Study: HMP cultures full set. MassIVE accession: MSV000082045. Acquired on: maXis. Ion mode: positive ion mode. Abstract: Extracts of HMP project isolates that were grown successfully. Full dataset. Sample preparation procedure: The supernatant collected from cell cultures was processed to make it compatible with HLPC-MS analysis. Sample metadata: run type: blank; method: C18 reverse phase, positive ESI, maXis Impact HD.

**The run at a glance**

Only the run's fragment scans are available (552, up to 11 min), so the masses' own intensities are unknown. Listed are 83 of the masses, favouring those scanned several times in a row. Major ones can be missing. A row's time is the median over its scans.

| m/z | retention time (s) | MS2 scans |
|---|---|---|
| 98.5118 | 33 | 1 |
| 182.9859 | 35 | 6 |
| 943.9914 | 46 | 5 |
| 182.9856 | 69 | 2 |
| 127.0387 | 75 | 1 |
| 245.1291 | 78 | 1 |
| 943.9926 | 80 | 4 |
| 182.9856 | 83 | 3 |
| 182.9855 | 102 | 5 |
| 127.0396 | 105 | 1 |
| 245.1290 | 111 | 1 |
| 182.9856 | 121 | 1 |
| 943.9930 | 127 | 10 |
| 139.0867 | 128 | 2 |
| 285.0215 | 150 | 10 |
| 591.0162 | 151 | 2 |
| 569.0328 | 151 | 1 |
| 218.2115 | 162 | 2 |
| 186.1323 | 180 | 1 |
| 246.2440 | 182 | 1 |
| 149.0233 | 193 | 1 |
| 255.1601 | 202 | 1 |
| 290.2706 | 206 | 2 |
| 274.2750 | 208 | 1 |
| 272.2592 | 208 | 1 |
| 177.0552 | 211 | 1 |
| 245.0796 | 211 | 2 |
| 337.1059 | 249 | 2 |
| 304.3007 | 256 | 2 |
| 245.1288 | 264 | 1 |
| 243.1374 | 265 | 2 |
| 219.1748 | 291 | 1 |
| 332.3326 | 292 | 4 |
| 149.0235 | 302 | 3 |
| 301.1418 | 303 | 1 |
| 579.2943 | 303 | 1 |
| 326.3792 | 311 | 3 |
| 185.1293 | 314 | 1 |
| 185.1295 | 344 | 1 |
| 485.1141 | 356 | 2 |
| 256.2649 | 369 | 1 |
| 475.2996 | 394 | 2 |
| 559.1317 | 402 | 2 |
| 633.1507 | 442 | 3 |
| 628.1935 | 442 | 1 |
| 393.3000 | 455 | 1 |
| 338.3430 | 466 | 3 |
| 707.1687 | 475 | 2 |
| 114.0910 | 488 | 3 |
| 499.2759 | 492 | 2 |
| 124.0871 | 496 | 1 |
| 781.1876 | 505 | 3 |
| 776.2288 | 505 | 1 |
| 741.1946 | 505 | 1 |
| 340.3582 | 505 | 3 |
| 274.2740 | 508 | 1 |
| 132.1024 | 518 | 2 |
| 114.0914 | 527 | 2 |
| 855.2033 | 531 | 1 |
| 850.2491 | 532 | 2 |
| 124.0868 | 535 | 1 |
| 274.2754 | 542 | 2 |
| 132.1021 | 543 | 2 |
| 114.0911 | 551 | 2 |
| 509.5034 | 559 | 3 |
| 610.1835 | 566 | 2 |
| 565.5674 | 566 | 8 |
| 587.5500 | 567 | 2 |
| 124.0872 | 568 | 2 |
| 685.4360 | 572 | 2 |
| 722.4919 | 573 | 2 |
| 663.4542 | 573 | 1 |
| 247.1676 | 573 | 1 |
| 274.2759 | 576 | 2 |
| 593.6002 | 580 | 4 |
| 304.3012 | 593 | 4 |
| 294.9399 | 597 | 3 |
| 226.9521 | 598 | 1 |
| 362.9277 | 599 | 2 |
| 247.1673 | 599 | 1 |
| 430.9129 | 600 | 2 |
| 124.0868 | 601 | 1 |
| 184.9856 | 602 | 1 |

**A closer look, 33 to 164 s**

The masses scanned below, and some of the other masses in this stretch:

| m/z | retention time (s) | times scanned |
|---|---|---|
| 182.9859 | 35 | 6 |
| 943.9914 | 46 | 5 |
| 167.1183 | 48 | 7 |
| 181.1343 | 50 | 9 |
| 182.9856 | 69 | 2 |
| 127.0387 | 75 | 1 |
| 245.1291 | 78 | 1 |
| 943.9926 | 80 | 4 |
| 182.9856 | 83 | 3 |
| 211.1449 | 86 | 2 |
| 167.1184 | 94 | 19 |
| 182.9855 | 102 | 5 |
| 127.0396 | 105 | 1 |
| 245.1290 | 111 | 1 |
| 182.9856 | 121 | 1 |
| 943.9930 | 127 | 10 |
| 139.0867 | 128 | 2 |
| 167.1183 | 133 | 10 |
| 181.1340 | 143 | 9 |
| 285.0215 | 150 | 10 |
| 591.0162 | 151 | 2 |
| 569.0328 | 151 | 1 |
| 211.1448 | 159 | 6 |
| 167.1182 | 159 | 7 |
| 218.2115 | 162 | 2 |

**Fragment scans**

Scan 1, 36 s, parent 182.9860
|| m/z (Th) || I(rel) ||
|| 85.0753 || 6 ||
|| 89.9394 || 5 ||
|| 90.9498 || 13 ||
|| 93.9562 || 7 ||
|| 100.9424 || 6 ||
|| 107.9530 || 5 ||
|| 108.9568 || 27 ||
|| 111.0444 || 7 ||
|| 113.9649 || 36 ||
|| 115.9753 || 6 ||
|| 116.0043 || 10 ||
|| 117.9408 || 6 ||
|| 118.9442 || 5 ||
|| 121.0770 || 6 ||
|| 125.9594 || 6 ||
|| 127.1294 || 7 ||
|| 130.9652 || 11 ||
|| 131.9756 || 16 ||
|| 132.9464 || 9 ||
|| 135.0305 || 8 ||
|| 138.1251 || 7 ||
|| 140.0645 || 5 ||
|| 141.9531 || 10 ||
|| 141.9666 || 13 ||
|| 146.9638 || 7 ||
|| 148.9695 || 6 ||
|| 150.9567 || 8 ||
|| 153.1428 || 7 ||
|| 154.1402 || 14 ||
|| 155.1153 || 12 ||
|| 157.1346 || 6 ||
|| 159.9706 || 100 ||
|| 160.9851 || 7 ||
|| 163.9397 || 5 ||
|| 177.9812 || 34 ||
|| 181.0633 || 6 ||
Reads as inorganic or metal-containing ion. A better scan would help confirm this. Estimated probability 0.78.

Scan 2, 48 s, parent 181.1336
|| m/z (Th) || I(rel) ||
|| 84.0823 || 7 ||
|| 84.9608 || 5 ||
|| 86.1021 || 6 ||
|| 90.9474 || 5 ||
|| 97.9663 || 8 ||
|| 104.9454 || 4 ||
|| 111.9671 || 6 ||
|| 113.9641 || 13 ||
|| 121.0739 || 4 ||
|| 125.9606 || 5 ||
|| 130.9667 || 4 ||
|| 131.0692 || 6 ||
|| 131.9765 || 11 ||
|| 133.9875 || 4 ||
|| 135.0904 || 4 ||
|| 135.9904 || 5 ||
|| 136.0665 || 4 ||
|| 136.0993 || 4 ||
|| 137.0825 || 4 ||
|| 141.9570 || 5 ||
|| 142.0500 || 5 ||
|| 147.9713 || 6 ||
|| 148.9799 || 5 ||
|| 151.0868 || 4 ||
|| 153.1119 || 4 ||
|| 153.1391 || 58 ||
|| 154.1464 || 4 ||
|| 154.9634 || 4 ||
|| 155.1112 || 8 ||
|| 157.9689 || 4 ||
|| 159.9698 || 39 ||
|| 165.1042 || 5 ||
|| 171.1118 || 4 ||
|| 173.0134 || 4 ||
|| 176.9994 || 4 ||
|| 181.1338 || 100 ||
C10H17N2O+; most likely C10H16N2O as [M+H]+. No structure assigned.

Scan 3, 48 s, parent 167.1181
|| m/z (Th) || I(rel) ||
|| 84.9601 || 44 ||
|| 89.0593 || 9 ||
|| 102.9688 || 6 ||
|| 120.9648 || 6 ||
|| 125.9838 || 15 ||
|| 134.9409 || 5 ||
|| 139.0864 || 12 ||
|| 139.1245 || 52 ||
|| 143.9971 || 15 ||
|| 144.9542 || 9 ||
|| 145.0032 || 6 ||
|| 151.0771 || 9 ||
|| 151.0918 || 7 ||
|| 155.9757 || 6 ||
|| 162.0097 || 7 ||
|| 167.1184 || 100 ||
Best ion formula, uncertain: C9H15N2O+. A better scan would help confirm this.

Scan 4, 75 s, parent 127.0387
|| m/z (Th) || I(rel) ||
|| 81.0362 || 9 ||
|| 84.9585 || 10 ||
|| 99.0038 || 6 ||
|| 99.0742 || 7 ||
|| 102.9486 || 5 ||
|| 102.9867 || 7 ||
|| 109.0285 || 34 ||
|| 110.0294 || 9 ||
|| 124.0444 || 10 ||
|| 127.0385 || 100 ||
Ion formula C6H7O3+; adduct and structure open.

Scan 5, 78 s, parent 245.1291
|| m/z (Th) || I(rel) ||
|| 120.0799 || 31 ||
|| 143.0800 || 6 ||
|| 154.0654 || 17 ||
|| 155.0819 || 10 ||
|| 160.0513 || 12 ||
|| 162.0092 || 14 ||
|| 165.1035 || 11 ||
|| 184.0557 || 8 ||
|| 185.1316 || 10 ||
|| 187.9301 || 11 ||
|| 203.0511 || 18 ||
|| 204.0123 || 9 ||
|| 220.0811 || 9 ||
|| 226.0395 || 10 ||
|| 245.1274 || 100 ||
Ion formula C14H17N2O2+; adduct and structure open. A better scan would help confirm this.

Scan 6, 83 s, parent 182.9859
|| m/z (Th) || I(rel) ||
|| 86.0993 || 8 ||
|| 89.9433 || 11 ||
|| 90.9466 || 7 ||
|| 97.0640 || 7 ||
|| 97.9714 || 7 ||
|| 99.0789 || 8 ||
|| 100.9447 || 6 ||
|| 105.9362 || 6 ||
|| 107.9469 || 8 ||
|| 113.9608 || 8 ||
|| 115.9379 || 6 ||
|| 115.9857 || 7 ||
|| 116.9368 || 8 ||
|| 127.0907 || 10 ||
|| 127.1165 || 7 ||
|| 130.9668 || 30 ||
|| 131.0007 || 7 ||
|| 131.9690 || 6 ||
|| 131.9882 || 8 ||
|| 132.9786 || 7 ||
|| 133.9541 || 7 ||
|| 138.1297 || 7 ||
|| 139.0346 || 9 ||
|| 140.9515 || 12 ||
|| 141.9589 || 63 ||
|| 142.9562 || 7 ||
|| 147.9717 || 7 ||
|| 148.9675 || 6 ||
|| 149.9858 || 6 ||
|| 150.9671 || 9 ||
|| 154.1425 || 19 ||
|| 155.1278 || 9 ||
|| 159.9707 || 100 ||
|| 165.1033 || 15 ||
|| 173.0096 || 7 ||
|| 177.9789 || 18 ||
Best ion formula, uncertain: C9H4NaOS+. A better scan would help confirm this. Much of the strong signal is not assigned to this ion.

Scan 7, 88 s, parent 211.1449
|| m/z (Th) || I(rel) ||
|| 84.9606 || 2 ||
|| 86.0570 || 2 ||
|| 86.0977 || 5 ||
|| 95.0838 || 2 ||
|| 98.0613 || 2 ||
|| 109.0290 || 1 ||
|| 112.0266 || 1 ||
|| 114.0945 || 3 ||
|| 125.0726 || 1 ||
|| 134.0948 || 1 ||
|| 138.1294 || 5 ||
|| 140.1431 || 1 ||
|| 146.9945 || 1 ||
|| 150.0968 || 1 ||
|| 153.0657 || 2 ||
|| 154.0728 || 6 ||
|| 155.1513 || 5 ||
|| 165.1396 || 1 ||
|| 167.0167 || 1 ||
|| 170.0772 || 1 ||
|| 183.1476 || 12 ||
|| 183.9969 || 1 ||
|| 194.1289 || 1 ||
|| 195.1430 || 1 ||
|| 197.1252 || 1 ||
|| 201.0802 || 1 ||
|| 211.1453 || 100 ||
Tentatively Cyclo(proline-leucine), CC(C)CC1NC(=O)C2CCCN2C1=O or a related isomer (C11H18N2O2, [M+H]+).

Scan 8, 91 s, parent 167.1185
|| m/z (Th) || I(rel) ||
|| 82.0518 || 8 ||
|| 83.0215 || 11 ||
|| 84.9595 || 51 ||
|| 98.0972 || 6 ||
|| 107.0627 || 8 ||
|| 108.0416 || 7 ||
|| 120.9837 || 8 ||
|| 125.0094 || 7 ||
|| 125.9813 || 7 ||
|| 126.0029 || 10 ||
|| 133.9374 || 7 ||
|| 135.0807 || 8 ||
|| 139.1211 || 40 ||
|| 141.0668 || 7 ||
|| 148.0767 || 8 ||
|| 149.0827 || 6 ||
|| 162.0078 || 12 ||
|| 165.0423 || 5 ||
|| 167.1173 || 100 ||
Best ion formula, uncertain: C9H15N2O+. A better scan would help confirm this.

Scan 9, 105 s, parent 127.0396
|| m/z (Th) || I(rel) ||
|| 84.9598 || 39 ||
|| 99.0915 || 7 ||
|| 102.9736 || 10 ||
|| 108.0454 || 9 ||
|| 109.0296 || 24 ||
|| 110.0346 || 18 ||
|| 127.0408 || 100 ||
Neutral losses: H2O to 109.0296.

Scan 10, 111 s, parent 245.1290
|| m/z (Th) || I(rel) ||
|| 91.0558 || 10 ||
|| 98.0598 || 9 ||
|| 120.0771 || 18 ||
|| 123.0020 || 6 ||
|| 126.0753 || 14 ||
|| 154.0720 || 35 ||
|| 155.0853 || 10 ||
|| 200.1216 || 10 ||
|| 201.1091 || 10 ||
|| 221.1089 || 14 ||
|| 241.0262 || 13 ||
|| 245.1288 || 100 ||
Tentatively cyclo(L-Phe-D-Pro), O=C1NC(Cc2ccccc2)C(=O)N2CCCC12 or a related isomer (C14H16N2O2, [M+H]+).

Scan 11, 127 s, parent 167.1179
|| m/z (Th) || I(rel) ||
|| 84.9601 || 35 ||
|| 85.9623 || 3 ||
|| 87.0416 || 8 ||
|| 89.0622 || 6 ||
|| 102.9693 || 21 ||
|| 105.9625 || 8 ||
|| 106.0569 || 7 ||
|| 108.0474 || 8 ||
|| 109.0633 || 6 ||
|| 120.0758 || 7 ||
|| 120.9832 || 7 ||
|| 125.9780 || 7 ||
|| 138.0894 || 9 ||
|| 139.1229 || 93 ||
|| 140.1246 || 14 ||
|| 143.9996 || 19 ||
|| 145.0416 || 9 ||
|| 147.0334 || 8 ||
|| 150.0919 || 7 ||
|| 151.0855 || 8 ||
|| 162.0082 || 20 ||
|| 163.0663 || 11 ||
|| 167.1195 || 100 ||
Neutral losses: CO to 139.1229. Fragments with one fitting formula: 150.0919 C9H12NO+, 139.1229 C8H15N2+.

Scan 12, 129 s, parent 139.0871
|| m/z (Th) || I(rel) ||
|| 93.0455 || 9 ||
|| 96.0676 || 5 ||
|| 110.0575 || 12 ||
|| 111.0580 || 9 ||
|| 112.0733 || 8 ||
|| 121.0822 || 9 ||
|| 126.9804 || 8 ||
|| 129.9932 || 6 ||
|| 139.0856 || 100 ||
Best ion formula, uncertain: C7H11N2O+. A better scan would help confirm this.

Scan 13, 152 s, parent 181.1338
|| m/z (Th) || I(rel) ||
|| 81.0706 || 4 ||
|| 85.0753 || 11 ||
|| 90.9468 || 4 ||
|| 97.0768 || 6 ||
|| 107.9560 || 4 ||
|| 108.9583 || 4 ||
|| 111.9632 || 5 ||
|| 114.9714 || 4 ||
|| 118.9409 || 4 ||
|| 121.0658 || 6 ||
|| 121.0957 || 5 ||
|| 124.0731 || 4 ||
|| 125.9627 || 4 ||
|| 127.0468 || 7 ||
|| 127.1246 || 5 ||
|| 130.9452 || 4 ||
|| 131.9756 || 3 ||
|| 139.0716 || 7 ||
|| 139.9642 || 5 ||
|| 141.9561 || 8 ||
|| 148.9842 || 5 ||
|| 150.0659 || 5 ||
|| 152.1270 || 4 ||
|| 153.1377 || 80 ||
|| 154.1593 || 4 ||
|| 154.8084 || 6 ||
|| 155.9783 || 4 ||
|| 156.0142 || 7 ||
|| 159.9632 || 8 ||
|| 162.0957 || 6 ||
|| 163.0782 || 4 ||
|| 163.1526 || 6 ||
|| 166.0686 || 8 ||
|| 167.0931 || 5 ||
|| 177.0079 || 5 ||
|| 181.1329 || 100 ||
C10H17N2O+; most likely C10H16N2O as [M+H]+. No structure assigned. Estimated probability 0.86.
Peak formulas, by exact mass:
  181.1329: C10H17N2O+ precursor
  153.1377: C9H17N2+ (CO lost)
  97.0768: C5H9N2+ (C5H8O lost)
  85.0753: C4H9N2+ (C6H8O lost)
  81.0706: C6H9+

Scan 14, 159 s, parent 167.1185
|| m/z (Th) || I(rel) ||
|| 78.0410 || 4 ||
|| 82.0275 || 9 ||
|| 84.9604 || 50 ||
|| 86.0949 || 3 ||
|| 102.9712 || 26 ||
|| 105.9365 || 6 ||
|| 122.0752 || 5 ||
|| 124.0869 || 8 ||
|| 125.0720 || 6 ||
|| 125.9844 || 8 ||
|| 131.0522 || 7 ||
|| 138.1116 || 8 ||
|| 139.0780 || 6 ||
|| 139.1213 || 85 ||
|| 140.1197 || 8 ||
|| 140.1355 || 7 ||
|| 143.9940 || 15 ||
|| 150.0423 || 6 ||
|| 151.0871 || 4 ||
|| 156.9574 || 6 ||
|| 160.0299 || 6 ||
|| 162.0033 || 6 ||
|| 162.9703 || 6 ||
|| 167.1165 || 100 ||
Best ion formula, uncertain: C9H15N2O+. A better scan would help confirm this.

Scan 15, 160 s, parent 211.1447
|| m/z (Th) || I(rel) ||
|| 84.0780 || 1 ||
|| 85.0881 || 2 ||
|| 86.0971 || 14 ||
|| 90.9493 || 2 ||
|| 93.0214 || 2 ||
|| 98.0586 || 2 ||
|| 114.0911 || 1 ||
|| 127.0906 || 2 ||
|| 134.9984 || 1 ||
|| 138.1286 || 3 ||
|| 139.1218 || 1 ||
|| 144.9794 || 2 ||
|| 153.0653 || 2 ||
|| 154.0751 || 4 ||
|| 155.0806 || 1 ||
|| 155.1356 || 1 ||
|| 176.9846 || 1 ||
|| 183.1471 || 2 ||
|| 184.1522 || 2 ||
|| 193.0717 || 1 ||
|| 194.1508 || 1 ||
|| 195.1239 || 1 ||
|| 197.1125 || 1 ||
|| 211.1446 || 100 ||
Tentatively Cyclo(proline-leucine), CC(C)CC1NC(=O)C2CCCN2C1=O or a related isomer (C11H18N2O2, [M+H]+). Estimated probability 0.61. Likely class: Carboxylic acids and derivatives.
Ranked candidates for C11H18N2O2 [M+H]+:
  Cyclo(proline-leucine), CC(C)CC1NC(=O)C2CCCN2C1=O: 44%
  CCCCC1NC(=O)C2CCCN2C1=O: 16%
  not listed: 40%
Peak formulas, by exact mass:
  211.1446: C11H19N2O2+ precursor
  153.0653: C7H9N2O2+ (C4H10 lost)
  139.1218: C8H15N2+ (C3H4O2 lost)
  114.0911: C6H12NO+ (C5H7NO lost)
  98.0586: C5H8NO+
  93.0214: C5H3NO+•
  86.0971: C5H12N+

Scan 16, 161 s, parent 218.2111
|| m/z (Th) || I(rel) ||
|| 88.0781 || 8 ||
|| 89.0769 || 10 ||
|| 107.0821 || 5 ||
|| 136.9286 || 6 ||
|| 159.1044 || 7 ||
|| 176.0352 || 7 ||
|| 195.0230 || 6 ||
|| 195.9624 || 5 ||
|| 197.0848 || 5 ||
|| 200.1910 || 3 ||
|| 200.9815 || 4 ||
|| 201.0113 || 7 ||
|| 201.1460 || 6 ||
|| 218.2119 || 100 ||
Best ion formula, uncertain: C12H28NO2+. A better scan would help confirm this.

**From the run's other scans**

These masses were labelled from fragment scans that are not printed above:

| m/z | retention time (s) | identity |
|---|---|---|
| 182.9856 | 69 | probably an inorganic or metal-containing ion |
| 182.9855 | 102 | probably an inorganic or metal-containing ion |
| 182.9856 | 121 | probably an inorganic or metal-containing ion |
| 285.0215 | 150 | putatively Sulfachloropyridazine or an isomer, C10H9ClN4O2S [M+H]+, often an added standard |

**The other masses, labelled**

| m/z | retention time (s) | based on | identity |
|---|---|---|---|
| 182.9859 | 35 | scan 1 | probably an inorganic or metal-containing ion |
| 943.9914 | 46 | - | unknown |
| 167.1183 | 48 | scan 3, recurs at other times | tentatively C9H15N2O+ (perhaps background, or a peak's tail) |
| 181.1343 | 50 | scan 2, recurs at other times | probably C10H16N2O [M+H]+ (perhaps background, or a peak's tail) |
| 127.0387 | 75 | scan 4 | probably C6H7O3+ |
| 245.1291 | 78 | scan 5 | probably C14H17N2O2+ |
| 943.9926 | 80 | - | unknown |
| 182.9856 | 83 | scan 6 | tentatively C9H4NaOS+ (the spectrum may be mixed) |
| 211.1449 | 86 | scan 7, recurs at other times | tentatively Cyclo(proline-leucine) or an isomer, C11H18N2O2 [M+H]+ (perhaps background, or a peak's tail) |
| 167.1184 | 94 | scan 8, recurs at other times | tentatively C9H15N2O+ (perhaps background, or a peak's tail) |
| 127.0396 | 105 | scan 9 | unknown |
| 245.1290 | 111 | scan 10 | tentatively cyclo(L-Phe-D-Pro) or an isomer, C14H16N2O2 [M+H]+ |
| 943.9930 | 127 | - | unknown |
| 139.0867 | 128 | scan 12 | tentatively C7H11N2O+ |
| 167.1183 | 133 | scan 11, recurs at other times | unknown (perhaps background, or a peak's tail) |
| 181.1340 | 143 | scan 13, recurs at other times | probably C10H16N2O [M+H]+ (perhaps background, or a peak's tail) |
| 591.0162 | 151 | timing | probably [2M+Na]+ of the molecule that gives 285.0215 (putatively Sulfachloropyridazine or an isomer), often an added standard |
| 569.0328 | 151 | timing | probably [2M+H]+ of the molecule that gives 285.0215 (putatively Sulfachloropyridazine or an isomer), often an added standard |
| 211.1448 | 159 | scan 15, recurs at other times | tentatively Cyclo(proline-leucine) or an isomer, C11H18N2O2 [M+H]+ (perhaps background, or a peak's tail) |
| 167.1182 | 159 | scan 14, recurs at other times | tentatively C9H15N2O+ (perhaps background, or a peak's tail) |
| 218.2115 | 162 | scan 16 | tentatively C12H28NO2+ |

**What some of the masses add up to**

- At 150 s, 3 masses probably come from one molecule, putatively Sulfachloropyridazine or an isomer (C10H9ClN4O2S), often an added standard: 285.0215 [M+H]+, 569.0328 [2M+H]+ and 591.0162 [2M+Na]+.